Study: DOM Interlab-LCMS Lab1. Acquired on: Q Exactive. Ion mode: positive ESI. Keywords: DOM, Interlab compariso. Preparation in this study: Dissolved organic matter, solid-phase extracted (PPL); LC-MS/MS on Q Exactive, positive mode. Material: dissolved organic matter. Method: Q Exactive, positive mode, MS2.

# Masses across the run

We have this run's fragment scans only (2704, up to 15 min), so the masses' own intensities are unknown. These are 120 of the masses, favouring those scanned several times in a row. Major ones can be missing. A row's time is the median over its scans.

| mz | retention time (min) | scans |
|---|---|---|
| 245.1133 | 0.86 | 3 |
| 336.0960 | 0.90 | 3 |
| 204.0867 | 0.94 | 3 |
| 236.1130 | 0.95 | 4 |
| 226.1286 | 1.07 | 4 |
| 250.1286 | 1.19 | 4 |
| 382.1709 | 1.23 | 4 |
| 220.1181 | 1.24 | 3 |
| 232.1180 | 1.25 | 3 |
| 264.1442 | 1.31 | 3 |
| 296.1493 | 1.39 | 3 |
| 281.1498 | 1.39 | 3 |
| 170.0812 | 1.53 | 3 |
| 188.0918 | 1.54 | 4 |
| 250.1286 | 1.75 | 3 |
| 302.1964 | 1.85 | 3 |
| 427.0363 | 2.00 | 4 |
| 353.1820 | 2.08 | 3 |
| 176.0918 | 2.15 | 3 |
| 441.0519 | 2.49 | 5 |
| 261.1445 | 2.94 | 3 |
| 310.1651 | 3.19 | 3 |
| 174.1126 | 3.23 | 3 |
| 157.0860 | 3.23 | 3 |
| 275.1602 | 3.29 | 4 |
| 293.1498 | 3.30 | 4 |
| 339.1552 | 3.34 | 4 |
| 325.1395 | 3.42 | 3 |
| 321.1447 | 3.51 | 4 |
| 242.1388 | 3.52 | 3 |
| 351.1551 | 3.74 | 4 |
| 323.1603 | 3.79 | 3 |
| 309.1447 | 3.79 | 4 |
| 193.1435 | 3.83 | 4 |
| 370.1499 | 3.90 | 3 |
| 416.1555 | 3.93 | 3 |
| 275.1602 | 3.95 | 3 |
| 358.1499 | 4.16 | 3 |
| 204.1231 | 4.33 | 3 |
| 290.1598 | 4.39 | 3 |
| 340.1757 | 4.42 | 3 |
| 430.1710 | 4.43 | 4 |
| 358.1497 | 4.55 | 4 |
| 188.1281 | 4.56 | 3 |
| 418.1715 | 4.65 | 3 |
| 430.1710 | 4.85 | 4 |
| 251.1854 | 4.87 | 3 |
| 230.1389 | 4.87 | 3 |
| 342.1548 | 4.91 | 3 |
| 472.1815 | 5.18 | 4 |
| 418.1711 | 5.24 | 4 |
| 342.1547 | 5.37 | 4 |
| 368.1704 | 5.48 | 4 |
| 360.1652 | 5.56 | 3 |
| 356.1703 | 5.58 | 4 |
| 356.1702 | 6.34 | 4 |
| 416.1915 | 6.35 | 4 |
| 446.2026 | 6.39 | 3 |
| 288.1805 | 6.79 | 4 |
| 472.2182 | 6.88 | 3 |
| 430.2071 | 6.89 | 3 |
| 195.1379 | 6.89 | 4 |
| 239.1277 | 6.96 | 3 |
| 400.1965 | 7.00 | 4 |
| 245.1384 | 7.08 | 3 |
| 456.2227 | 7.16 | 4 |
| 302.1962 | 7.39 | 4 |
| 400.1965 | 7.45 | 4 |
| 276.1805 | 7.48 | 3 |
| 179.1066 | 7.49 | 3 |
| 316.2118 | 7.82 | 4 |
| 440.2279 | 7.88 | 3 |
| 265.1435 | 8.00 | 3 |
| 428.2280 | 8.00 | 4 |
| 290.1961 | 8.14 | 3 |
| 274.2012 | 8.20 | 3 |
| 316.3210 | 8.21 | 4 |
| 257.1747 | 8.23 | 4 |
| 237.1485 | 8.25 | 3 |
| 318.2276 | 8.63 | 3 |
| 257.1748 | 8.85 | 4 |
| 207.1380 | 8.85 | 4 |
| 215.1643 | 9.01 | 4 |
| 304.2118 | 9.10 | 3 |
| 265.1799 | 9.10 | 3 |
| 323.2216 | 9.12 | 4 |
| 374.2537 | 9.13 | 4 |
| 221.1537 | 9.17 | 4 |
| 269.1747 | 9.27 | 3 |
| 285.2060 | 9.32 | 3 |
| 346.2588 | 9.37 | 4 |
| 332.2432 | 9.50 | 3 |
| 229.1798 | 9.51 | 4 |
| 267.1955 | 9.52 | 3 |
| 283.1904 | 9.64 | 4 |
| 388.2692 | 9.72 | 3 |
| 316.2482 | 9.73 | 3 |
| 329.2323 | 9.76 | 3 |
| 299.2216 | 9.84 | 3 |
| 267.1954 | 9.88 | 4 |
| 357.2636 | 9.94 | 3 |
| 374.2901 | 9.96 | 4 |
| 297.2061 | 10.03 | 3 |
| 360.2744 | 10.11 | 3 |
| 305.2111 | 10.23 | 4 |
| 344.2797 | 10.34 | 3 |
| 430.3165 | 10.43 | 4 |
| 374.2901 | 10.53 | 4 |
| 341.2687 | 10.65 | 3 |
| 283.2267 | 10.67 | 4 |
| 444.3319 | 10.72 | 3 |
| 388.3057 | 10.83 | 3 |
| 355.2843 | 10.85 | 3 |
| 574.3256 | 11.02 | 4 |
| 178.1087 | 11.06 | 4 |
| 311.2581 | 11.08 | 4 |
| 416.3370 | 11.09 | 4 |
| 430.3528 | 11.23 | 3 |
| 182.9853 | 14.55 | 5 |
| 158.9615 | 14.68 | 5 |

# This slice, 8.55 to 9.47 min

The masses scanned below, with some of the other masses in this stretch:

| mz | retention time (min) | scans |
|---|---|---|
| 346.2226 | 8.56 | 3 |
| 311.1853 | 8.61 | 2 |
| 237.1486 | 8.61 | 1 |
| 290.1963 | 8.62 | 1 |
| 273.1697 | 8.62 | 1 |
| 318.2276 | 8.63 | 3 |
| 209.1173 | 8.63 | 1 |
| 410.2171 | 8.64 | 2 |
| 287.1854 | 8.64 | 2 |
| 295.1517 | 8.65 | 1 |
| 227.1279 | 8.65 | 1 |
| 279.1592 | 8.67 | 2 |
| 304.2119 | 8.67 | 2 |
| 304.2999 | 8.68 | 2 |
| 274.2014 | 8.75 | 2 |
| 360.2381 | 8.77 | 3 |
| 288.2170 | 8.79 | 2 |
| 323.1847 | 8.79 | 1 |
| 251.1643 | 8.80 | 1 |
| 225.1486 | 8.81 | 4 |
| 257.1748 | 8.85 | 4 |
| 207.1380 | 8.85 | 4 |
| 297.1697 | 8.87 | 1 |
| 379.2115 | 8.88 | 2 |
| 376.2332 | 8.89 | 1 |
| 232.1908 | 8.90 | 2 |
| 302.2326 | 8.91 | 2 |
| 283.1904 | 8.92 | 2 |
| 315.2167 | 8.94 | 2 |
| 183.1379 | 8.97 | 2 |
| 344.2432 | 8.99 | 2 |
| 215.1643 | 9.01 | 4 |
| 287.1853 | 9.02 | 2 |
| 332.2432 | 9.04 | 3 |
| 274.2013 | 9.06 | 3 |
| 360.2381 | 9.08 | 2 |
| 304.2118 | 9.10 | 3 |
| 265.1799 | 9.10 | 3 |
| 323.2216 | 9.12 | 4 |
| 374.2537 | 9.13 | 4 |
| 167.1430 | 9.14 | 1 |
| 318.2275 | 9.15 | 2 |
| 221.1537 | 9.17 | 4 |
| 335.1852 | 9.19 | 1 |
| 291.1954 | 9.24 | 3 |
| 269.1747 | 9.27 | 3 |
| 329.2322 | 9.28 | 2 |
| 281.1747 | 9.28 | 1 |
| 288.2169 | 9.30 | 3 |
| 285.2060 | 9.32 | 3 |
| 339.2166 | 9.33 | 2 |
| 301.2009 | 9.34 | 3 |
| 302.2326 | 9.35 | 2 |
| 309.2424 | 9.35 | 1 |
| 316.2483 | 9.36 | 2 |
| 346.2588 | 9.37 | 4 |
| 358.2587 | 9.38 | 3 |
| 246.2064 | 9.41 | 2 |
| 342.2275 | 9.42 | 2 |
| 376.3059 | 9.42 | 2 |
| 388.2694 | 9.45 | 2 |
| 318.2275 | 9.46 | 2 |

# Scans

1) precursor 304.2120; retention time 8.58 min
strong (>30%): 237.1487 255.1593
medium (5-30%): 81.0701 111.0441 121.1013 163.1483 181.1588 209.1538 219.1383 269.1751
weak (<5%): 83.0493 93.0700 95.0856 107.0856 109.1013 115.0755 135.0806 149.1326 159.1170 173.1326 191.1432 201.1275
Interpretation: Ion C15H30NO5+, likely [M+NH4]+ of C15H26O5; structure open.
Peak assignments:
- 81.0701 C6H9+
- 95.0856 C7H11+
- 111.0441 C6H7O2+
- 121.1013 C9H13+
- 163.1483 C12H19+
- 173.1326 C13H17+
- 181.1588 C12H21O+
- 201.1275 C14H17O+
- 209.1538 C13H21O2+
- 219.1383 C14H19O2+
- 237.1487 C14H21O3+
- 255.1593 C14H23O4+
- 269.1751 C15H25O4+ (H2O + NH3 lost)

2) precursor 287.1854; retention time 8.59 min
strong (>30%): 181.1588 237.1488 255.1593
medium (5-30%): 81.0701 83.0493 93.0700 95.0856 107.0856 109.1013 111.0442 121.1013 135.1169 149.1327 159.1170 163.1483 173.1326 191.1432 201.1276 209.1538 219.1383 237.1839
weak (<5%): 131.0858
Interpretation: Appears at about the same time as scan 1, and together they fit one molecule, C15H26O5, as [M+NH4]+ there and [M+H]+ here. So this ion is probably C15H27O5+.
Peak assignments:
- 81.0701 C6H9+
- 83.0493 C5H7O+
- 93.0700 C7H9+
- 95.0856 C7H11+
- 107.0856 C8H11+
- 109.1013 C8H13+
- 111.0442 C6H7O2+
- 121.1013 C9H13+
- 131.0858 C10H11+
- 135.1169 C10H15+
- 149.1327 C11H17+
- 159.1170 C12H15+
- 163.1483 C12H19+
- 173.1326 C13H17+
- 181.1588 C12H21O+
- 191.1432 C13H19O+
- 201.1276 C14H17O+
- 209.1538 C13H21O2+ (C2H6O3 lost)
- 219.1383 C14H19O2+
- 237.1488 C14H21O3+
- 255.1593 C14H23O4+ (CH4O lost)
Possible structures for C15H26O5 [M+H]+ (probability):
- 0.06 COC(=O)CCC(=O)CCCCCCCCCC(=O)O (in silico)
- 0.04 4-oxopentadecanedioic acid, O=C(O)CCCCCCCCCCC(=O)CCC(=O)O
- 0.90 none of these

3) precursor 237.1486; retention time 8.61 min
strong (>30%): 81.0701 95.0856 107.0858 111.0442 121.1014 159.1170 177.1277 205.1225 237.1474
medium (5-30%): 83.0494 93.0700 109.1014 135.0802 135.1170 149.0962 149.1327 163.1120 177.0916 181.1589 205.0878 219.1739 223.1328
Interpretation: Composition C14H21O3+; not identified further.
Peak assignments:
- 81.0701 C6H9+
- 83.0494 C5H7O+
- 93.0700 C7H9+
- 95.0856 C7H11+
- 107.0858 C8H11+
- 109.1014 C8H13+
- 111.0442 C6H7O2+
- 121.1014 C9H13+
- 135.0802 C9H11O+
- 135.1170 C10H15+
- 149.0962 C10H13O+ (C4H8O2 lost)
- 149.1327 C11H17+ (C3H4O3 lost)
- 159.1170 C12H15+ (C2H6O3 lost)
- 163.1120 C11H15O+ (C3H6O2 lost)
- 177.0916 C11H13O2+ (C3H8O lost)
- 177.1277 C12H17O+ (C2H4O2 lost)
- 181.1589 C12H21O+ (C2O2 lost)
- 205.1225 C13H17O2+ (CH4O lost)
- 223.1328 C13H19O3+ (CH2 lost)
- 237.1474 precursor

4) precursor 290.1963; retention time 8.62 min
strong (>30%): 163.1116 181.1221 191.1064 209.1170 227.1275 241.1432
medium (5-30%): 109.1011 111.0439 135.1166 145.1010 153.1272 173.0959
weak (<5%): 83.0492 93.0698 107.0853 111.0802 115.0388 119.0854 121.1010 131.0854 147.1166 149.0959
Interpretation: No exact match. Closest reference: 4-Oxododecanedioic acid, O=C(O)CCCCCCCC(=O)CCC(=O)O ([M+NH4]+ 262.1649), shifted by +28.0313 (+C2H4). 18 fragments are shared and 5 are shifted. So [M+NH4]+ of C14H24O5. The scaffold is a hypothesis.
Peak assignments:
- 83.0492 C5H7O+
- 93.0698 C7H9+
- 107.0853 C8H11+
- 109.1011 C8H13+
- 111.0439 C6H7O2+
- 111.0802 C7H11O+
- 119.0854 C9H11+
- 121.1010 C9H13+
- 135.1166 C10H15+
- 145.1010 C11H13+
- 147.1166 C11H15+
- 149.0959 C10H13O+
- 153.1272 C10H17O+
- 163.1116 C11H15O+
- 173.0959 C12H13O+
- 181.1221 C11H17O2+
- 191.1064 C12H15O2+
- 209.1170 C12H17O3+
- 227.1275 C12H19O4+

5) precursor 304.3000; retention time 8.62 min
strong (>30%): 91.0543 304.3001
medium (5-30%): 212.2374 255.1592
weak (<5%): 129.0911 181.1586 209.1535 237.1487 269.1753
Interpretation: [M]+ of C21H38N: Benzododecinium, CCCCCCCCCCCC[N+](C)(C)Cc1ccccc1, or an isomer much like it. Class: Benzene and substituted derivatives.
Peak assignments:
- 91.0543 C7H7+
- 212.2374 C14H30N+ (C7H8 lost)
- 304.3001 precursor

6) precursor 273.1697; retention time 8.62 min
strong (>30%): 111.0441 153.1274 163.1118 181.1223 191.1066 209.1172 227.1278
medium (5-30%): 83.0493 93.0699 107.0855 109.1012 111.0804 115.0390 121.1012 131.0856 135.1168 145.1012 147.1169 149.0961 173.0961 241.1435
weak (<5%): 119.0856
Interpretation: Elutes with scan 4, and the two masses fit one molecule, C14H24O5, as [M+NH4]+ there and [M+H]+ here. So this ion is probably C14H25O5+.
Peak assignments:
- 83.0493 C5H7O+
- 93.0699 C7H9+
- 107.0855 C8H11+
- 109.1012 C8H13+
- 111.0441 C6H7O2+
- 111.0804 C7H11O+
- 115.0390 C5H7O3+
- 119.0856 C9H11+
- 121.1012 C9H13+
- 131.0856 C10H11+
- 135.1168 C10H15+
- 145.1012 C11H13+
- 147.1169 C11H15+
- 149.0961 C10H13O+
- 153.1274 C10H17O+
- 163.1118 C11H15O+
- 173.0961 C12H13O+
- 181.1223 C11H17O2+ (C3H8O3 lost)
- 191.1066 C12H15O2+
- 209.1172 C12H17O3+
- 227.1278 C12H19O4+ (C2H6O lost)
- 241.1435 C13H21O4+ (CH4O lost)

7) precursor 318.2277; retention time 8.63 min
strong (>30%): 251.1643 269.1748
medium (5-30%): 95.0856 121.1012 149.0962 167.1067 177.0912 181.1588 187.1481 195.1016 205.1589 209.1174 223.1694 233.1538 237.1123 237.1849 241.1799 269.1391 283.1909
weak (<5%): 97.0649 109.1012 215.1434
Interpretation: Ion C16H32NO5+, likely [M+NH4]+ of C16H28O5; structure open.
Peak assignments:
- 95.0856 C7H11+
- 97.0649 C6H9O+
- 109.1012 C8H13+
- 121.1012 C9H13+
- 149.0962 C10H13O+
- 167.1067 C10H15O2+
- 181.1588 C12H21O+
- 187.1481 C14H19+
- 205.1589 C14H21O+
- 215.1434 C15H19O+
- 223.1694 C14H23O2+
- 233.1538 C15H21O2+
- 237.1849 C15H25O2+
- 241.1799 C14H25O3+ (C2H7NO2 lost)
- 251.1643 C15H23O3+
- 269.1748 C15H25O4+
- 283.1909 C16H27O4+ (H2O + NH3 lost)

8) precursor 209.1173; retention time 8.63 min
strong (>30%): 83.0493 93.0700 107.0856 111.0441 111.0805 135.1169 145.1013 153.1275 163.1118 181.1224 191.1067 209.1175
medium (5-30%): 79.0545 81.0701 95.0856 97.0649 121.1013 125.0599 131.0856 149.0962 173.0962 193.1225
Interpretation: Composition C12H17O3+; not identified further.
Peak assignments:
- 79.0545 C6H7+
- 81.0701 C6H9+
- 83.0493 C5H7O+
- 93.0700 C7H9+
- 95.0856 C7H11+
- 97.0649 C6H9O+
- 107.0856 C8H11+
- 111.0441 C6H7O2+ (C6H10O lost)
- 111.0805 C7H11O+ (C5H6O2 lost)
- 121.1013 C9H13+ (C3H4O3 lost)
- 125.0599 C7H9O2+ (C5H8O lost)
- 131.0856 C10H11+ (C2H6O3 lost)
- 135.1169 C10H15+ (C2H2O3 lost)
- 145.1013 C11H13+ (CH2O2 + H2O lost)
- 149.0962 C10H13O+ (C2H4O2 lost)
- 153.1275 C10H17O+ (C2O2 lost)
- 163.1118 C11H15O+ (CH2O2 lost)
- 173.0962 C12H13O+ (2 H2O lost)
- 181.1224 C11H17O2+ (CO lost)
- 191.1067 C12H15O2+ (H2O lost)
- 209.1175 precursor

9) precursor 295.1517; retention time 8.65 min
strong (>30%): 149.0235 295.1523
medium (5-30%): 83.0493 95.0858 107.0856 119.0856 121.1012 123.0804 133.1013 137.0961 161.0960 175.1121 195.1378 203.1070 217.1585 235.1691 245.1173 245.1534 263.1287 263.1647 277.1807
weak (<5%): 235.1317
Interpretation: Comes out with scan 4, and together they fit one molecule, C14H24O5, as [M+NH4]+ there and [M+Na]+ here. That would make the ion C14H24NaO5+.

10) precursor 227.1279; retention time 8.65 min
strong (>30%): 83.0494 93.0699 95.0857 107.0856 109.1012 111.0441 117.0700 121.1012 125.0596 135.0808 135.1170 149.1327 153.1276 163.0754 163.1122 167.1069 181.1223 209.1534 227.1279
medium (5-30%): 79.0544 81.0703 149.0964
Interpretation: Composition C12H19O4+; not identified further. May be an in-source fragment.
Peak assignments:
- 79.0544 C6H7+
- 81.0703 C6H9+
- 83.0494 C5H7O+
- 93.0699 C7H9+
- 95.0857 C7H11+
- 107.0856 C8H11+
- 109.1012 C8H13+
- 111.0441 C6H7O2+
- 117.0700 C9H9+
- 121.1012 C9H13+
- 125.0596 C7H9O2+
- 135.0808 C9H11O+ (C3H8O3 lost)
- 135.1170 C10H15+ (C2H4O4 lost)
- 149.0964 C10H13O+ (C2H6O3 lost)
- 149.1327 C11H17+ (CH2O4 lost)
- 153.1276 C10H17O+ (C2H2O3 lost)
- 163.0754 C10H11O2+
- 163.1122 C11H15O+ (CH2O2 + H2O lost)
- 167.1069 C10H15O2+ (C2H4O2 lost)
- 181.1223 C11H17O2+ (CH2O2 lost)
- 227.1279 precursor

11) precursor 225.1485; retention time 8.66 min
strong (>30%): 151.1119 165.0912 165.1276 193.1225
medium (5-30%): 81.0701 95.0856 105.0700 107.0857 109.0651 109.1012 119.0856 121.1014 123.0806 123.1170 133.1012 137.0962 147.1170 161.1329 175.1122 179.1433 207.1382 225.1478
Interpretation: Composition C13H21O3+; not identified further.
Peak assignments:
- 81.0701 C6H9+
- 95.0856 C7H11+
- 105.0700 C8H9+
- 107.0857 C8H11+
- 109.0651 C7H9O+
- 109.1012 C8H13+
- 119.0856 C9H11+
- 121.1014 C9H13+
- 123.0806 C8H11O+
- 123.1170 C9H15+
- 133.1012 C10H13+ (C3H8O3 lost)
- 137.0962 C9H13O+ (C4H8O2 lost)
- 147.1170 C11H15+ (C2H6O3 lost)
- 151.1119 C10H15O+ (C3H6O2 lost)
- 161.1329 C12H17+ (CH2O2 + H2O lost)
- 165.0912 C10H13O2+ (C3H8O lost)
- 165.1276 C11H17O+ (C2H4O2 lost)
- 175.1122 C12H15O+
- 179.1433 C12H19O+ (CH2O2 lost)
- 193.1225 C12H17O2+ (CH4O lost)
- 207.1382 C13H19O2+ (H2O lost)
- 225.1478 precursor

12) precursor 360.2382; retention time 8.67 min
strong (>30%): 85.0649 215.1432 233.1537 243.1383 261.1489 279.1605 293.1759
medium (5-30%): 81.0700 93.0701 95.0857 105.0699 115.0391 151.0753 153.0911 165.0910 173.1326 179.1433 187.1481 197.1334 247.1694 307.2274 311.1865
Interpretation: Ion C18H34NO6+, likely [M+NH4]+ of C18H30O6; structure open.
Peak assignments:
- 81.0700 C6H9+
- 85.0649 C5H9O+
- 93.0701 C7H9+
- 95.0857 C7H11+
- 105.0699 C8H9+
- 115.0391 C5H7O3+
- 151.0753 C9H11O2+
- 153.0911 C9H13O2+
- 165.0910 C10H13O2+
- 173.1326 C13H17+
- 179.1433 C12H19O+
- 187.1481 C14H19+
- 197.1334 C15H17+
- 215.1432 C15H19O+
- 233.1537 C15H21O2+
- 243.1383 C16H19O2+
- 247.1694 C16H23O2+
- 261.1489 C16H21O3+
- 293.1759 C17H25O4+
- 311.1865 C17H27O5+

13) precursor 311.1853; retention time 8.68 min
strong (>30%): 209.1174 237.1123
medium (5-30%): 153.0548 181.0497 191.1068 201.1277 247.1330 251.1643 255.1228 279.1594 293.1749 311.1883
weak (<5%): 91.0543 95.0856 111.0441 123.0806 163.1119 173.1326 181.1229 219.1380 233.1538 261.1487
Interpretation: Tentative composition C17H27O5+.
Peak assignments:
- 91.0543 C7H7+
- 95.0856 C7H11+
- 111.0441 C6H7O2+
- 123.0806 C8H11O+
- 153.0548 C8H9O3+
- 181.0497 C9H9O4+
- 191.1068 C12H15O2+
- 201.1277 C14H17O+
- 209.1174 C12H17O3+
- 219.1380 C14H19O2+ (C3H8O3 lost)
- 233.1538 C15H21O2+ (C2H6O3 lost)
- 237.1123 C13H17O4+ (C4H10O lost)
- 247.1330 C15H19O3+
- 251.1643 C15H23O3+ (C2H4O2 lost)
- 255.1228 C13H19O5+ (C4H8 lost)
- 261.1487 C16H21O3+
- 279.1594 C16H23O4+ (CH4O lost)
- 293.1749 C17H25O4+ (H2O lost)
- 311.1883 precursor

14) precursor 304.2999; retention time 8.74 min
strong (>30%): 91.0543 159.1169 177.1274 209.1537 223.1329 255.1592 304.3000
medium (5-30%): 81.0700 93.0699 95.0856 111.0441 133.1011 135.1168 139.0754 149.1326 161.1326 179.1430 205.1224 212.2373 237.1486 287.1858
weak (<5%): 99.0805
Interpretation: Composition C21H38N+; not identified further. Much of the strong signal is not assigned to this ion.

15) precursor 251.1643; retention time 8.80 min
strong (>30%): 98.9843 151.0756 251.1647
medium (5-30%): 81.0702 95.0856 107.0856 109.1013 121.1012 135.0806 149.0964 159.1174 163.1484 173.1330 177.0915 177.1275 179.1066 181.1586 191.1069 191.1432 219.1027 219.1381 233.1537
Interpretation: Ion C15H23O3+, likely [M+H]+ of C15H22O3; structure open.
Peak assignments:
- 81.0702 C6H9+
- 95.0856 C7H11+
- 107.0856 C8H11+
- 109.1013 C8H13+
- 121.1012 C9H13+
- 135.0806 C9H11O+
- 149.0964 C10H13O+
- 151.0756 C9H11O2+
- 159.1174 C12H15+ (C3H8O3 lost)
- 163.1484 C12H19+ (C3H4O3 lost)
- 173.1330 C13H17+ (C2H6O3 lost)
- 177.0915 C11H13O2+ (C4H10O lost)
- 177.1275 C12H17O+ (C3H6O2 lost)
- 179.1066 C11H15O2+ (C4H8O lost)
- 181.1586 C12H21O+ (C3H2O2 lost)
- 191.1069 C12H15O2+ (C3H8O lost)
- 191.1432 C13H19O+ (C2H4O2 lost)
- 219.1381 C14H19O2+ (CH4O lost)
- 233.1537 C15H21O2+ (H2O lost)
- 251.1647 precursor

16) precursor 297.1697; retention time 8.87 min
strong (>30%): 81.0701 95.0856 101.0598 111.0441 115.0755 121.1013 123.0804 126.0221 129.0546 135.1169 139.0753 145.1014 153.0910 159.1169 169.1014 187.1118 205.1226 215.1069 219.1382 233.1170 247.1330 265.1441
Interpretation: Ion C16H25O5+, likely [M+H]+ of C16H24O5; structure open.
Peak assignments:
- 81.0701 C6H9+
- 95.0856 C7H11+
- 101.0598 C5H9O2+
- 111.0441 C6H7O2+
- 115.0755 C6H11O2+
- 121.1013 C9H13+
- 123.0804 C8H11O+
- 129.0546 C6H9O3+
- 135.1169 C10H15+
- 139.0753 C8H11O2+
- 145.1014 C11H13+
- 153.0910 C9H13O2+
- 159.1169 C12H15+
- 169.1014 C13H13+
- 187.1118 C13H15O+
- 205.1226 C13H17O2+ (C3H8O3 lost)
- 215.1069 C14H15O2+
- 219.1382 C14H19O2+ (C2H6O3 lost)
- 233.1170 C14H17O3+
- 247.1330 C15H19O3+
- 265.1441 C15H21O4+ (CH4O lost)

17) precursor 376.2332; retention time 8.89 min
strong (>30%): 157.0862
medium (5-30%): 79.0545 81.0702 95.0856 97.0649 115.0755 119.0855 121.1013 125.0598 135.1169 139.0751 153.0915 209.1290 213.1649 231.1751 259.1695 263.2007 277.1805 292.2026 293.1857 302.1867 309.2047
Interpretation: Tentative composition C18H34NO7+. This ion alone may not settle the call.
Peak assignments:
- 79.0545 C6H7+
- 81.0702 C6H9+
- 95.0856 C7H11+
- 97.0649 C6H9O+
- 115.0755 C6H11O2+
- 119.0855 C9H11+
- 121.1013 C9H13+
- 125.0598 C7H9O2+
- 135.1169 C10H15+
- 139.0751 C8H11O2+
- 153.0915 C9H13O2+
- 157.0862 C8H13O3+
- 213.1649 C16H21+
- 231.1751 C16H23O+
- 259.1695 C17H23O2+
- 263.2007 C17H27O2+
- 277.1805 C17H25O3+

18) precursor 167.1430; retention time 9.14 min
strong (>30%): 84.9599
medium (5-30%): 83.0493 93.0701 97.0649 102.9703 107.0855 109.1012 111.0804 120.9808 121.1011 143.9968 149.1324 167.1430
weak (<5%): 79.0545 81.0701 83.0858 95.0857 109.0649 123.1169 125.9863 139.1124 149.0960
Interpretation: Composition C11H19O+; not identified further. May be an in-source fragment. Much of the strong signal is not assigned to this ion.

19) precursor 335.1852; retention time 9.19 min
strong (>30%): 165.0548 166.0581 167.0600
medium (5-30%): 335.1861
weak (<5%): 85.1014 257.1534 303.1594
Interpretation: Tentative composition C19H27O5+. This ion alone may not settle the call. Much of the strong signal is not assigned to this ion.

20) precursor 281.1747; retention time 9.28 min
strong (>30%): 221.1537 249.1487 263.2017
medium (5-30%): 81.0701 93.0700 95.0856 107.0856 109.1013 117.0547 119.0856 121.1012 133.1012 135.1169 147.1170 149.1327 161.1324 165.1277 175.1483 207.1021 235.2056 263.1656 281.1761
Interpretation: Ion C16H25O4+, likely [M+H]+ of C16H24O4; structure open.
Peak assignments:
- 81.0701 C6H9+
- 93.0700 C7H9+
- 95.0856 C7H11+
- 107.0856 C8H11+
- 109.1013 C8H13+
- 117.0547 C5H9O3+
- 119.0856 C9H11+
- 121.1012 C9H13+
- 133.1012 C10H13+
- 135.1169 C10H15+
- 147.1170 C11H15+
- 149.1327 C11H17+
- 161.1324 C12H17+
- 165.1277 C11H17O+
- 175.1483 C13H19+
- 207.1021 C12H15O3+ (C4H10O lost)
- 221.1537 C14H21O2+ (C2H4O2 lost)
- 249.1487 C15H21O3+ (CH4O lost)
- 281.1761 precursor

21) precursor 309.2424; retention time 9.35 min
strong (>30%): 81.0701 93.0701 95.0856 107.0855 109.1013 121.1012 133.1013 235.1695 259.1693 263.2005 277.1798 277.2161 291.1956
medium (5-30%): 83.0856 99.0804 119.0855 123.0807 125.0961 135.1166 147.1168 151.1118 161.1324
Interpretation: Composition C19H33O3+; not identified further. Class: Fatty Acyls.
Peak assignments:
- 81.0701 C6H9+
- 83.0856 C6H11+
- 93.0701 C7H9+
- 95.0856 C7H11+
- 99.0804 C6H11O+
- 107.0855 C8H11+
- 109.1013 C8H13+
- 119.0855 C9H11+
- 121.1012 C9H13+
- 123.0807 C8H11O+
- 125.0961 C8H13O+
- 133.1013 C10H13+
- 135.1166 C10H15+
- 147.1168 C11H15+
- 151.1118 C10H15O+
- 161.1324 C12H17+
- 235.1695 C15H23O2+ (C4H10O lost)
- 263.2005 C17H27O2+ (C2H6O lost)
- 277.2161 C18H29O2+ (CH4O lost)

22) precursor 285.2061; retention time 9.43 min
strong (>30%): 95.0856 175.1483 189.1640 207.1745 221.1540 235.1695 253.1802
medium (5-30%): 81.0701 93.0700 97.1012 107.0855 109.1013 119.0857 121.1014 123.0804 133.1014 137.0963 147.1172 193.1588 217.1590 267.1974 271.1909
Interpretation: Ion C16H29O4+, likely [M+H]+ of C16H28O4; structure open.
Peak assignments:
- 81.0701 C6H9+
- 93.0700 C7H9+
- 95.0856 C7H11+
- 97.1012 C7H13+
- 107.0855 C8H11+
- 109.1013 C8H13+
- 119.0857 C9H11+
- 121.1014 C9H13+
- 123.0804 C8H11O+
- 133.1014 C10H13+
- 137.0963 C9H13O+
- 147.1172 C11H15+
- 175.1483 C13H19+
- 189.1640 C14H21+
- 193.1588 C13H21O+ (C3H8O3 lost)
- 207.1745 C14H23O+ (C2H6O3 lost)
- 217.1590 C15H21O+
- 221.1540 C14H21O2+
- 235.1695 C15H23O2+
- 253.1802 C15H25O3+ (CH4O lost)
- 271.1909 C15H27O4+ (CH2 lost)

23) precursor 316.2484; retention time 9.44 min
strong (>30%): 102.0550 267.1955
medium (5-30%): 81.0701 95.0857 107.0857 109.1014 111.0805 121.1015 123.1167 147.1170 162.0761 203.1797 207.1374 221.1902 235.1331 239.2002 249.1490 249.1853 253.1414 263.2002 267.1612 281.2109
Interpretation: Composition C17H34NO4+; not identified further.
Peak assignments:
- 81.0701 C6H9+
- 95.0857 C7H11+
- 107.0857 C8H11+
- 109.1014 C8H13+
- 111.0805 C7H11O+
- 121.1015 C9H13+
- 123.1167 C9H15+
- 147.1170 C11H15+
- 162.0761 C6H12NO4+
- 203.1797 C15H23+
- 221.1902 C15H25O+
- 239.2002 C15H27O2+ (C2H7NO2 lost)
- 249.1853 C16H25O2+
- 263.2002 C17H27O2+ (2 H2O + NH3 lost)
- 267.1955 C16H27O3+
- 281.2109 C17H29O3+ (H2O + NH3 lost)

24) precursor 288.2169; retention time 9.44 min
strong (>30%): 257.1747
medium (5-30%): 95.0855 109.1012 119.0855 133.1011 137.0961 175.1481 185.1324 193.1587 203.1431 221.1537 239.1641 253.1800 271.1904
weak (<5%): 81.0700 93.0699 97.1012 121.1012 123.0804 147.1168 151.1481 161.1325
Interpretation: Composition C15H30NO4+; not identified further.
Peak assignments:
- 95.0855 C7H11+
- 109.1012 C8H13+
- 119.0855 C9H11+
- 133.1011 C10H13+
- 137.0961 C9H13O+
- 175.1481 C13H19+
- 185.1324 C14H17+
- 193.1587 C13H21O+
- 203.1431 C14H19O+
- 221.1537 C14H21O2+
- 239.1641 C14H23O3+
- 253.1800 C15H25O3+ (H2O + NH3 lost)
- 257.1747 C14H25O4+ (CH5N lost)
- 271.1904 C15H27O4+ (NH3 lost)

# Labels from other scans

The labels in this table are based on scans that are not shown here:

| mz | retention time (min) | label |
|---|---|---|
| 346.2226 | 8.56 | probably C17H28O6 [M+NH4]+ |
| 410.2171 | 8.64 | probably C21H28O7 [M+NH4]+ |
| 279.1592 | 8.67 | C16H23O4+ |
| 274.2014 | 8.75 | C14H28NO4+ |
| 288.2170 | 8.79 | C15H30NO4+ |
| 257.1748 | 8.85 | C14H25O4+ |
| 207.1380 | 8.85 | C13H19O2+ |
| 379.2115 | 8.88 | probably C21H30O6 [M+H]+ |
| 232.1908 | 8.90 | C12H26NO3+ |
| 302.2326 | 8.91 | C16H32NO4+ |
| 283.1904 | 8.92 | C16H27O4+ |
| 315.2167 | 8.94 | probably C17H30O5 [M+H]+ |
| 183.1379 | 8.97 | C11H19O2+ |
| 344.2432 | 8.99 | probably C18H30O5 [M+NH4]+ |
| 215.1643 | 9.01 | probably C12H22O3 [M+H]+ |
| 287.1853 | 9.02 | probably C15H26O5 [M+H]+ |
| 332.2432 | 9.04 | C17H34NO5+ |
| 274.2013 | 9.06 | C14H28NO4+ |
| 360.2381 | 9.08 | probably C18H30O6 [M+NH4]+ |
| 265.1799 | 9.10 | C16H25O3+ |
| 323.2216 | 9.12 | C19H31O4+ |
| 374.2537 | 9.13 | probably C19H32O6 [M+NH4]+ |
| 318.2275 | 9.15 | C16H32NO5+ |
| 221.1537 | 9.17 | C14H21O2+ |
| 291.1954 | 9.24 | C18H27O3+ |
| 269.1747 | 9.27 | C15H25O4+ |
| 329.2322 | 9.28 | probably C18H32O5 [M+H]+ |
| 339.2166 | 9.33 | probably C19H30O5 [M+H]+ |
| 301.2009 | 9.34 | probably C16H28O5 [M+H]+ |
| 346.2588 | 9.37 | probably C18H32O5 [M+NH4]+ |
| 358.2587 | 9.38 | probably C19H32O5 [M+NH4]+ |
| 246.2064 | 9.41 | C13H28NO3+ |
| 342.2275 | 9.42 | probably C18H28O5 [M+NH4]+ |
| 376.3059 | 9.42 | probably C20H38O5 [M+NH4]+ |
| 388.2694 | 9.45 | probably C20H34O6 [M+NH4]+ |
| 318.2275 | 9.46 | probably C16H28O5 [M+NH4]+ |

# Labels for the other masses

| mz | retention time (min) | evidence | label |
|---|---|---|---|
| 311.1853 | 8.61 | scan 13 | tentatively C17H27O5+ |
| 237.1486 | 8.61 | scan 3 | C14H21O3+ |
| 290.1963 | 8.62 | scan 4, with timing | probably [M+NH4]+ of the molecule that gives 273.1697 (C14H24O5) |
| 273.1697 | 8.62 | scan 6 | probably C14H24O5 [M+H]+ |
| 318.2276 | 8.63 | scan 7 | probably C16H28O5 [M+NH4]+ |
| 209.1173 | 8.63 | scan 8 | C12H17O3+ |
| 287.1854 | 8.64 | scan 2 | probably C15H26O5 [M+H]+ |
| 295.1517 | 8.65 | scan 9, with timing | probably [M+Na]+ of the molecule that gives 273.1697 (C14H24O5) |
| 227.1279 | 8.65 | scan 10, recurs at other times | C12H19O4+ (perhaps background, or a peak's tail) |
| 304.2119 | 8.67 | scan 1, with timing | probably [M+NH4]+ of the molecule that gives 287.1854 (C15H26O5) |
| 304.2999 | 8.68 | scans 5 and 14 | Benzododecinium or an isomer, C21H38N [M]+, usually a lab contaminant |
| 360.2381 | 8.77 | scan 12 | probably C18H30O6 [M+NH4]+ |
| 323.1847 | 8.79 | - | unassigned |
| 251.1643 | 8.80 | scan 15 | probably C15H22O3 [M+H]+ |
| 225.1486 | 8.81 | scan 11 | C13H21O3+ |
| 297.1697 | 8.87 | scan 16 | probably C16H24O5 [M+H]+ |
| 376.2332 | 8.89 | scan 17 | tentatively C18H34NO7+ |
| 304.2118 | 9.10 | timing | probably [M+NH4]+ of the molecule that gives 287.1853 (C15H26O5) |
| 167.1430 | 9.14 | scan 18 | probably C11H19O+ (the spectrum may be mixed) |
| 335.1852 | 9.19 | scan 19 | tentatively C19H27O5+ (the spectrum may be mixed) |
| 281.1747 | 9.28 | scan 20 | probably C16H24O4 [M+H]+ |
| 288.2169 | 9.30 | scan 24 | C15H30NO4+ |
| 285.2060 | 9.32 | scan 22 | probably C16H28O4 [M+H]+ |
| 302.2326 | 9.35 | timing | probably [M+NH4]+ of the molecule that gives 285.2060 (C16H28O4) |
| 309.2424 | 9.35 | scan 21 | C19H33O3+ |
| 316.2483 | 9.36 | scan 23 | C17H34NO4+ |

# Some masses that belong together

- At 8.62 min, 3 masses probably come from one molecule, C14H24O5: 273.1697 [M+H]+, 295.1517 [M+Na]+ and 290.1963 [M+NH4]+.
- At 8.64 min, 2 masses probably come from one molecule, C15H26O5: 287.1854 [M+H]+ and 304.2119 [M+NH4]+.
- At 9.02 min, 2 masses probably come from one molecule, C15H26O5: 287.1853 [M+H]+ and 304.2118 [M+NH4]+.
- At 9.32 min, 2 masses probably come from one molecule, C16H28O4: 285.2060 [M+H]+ and 302.2326 [M+NH4]+.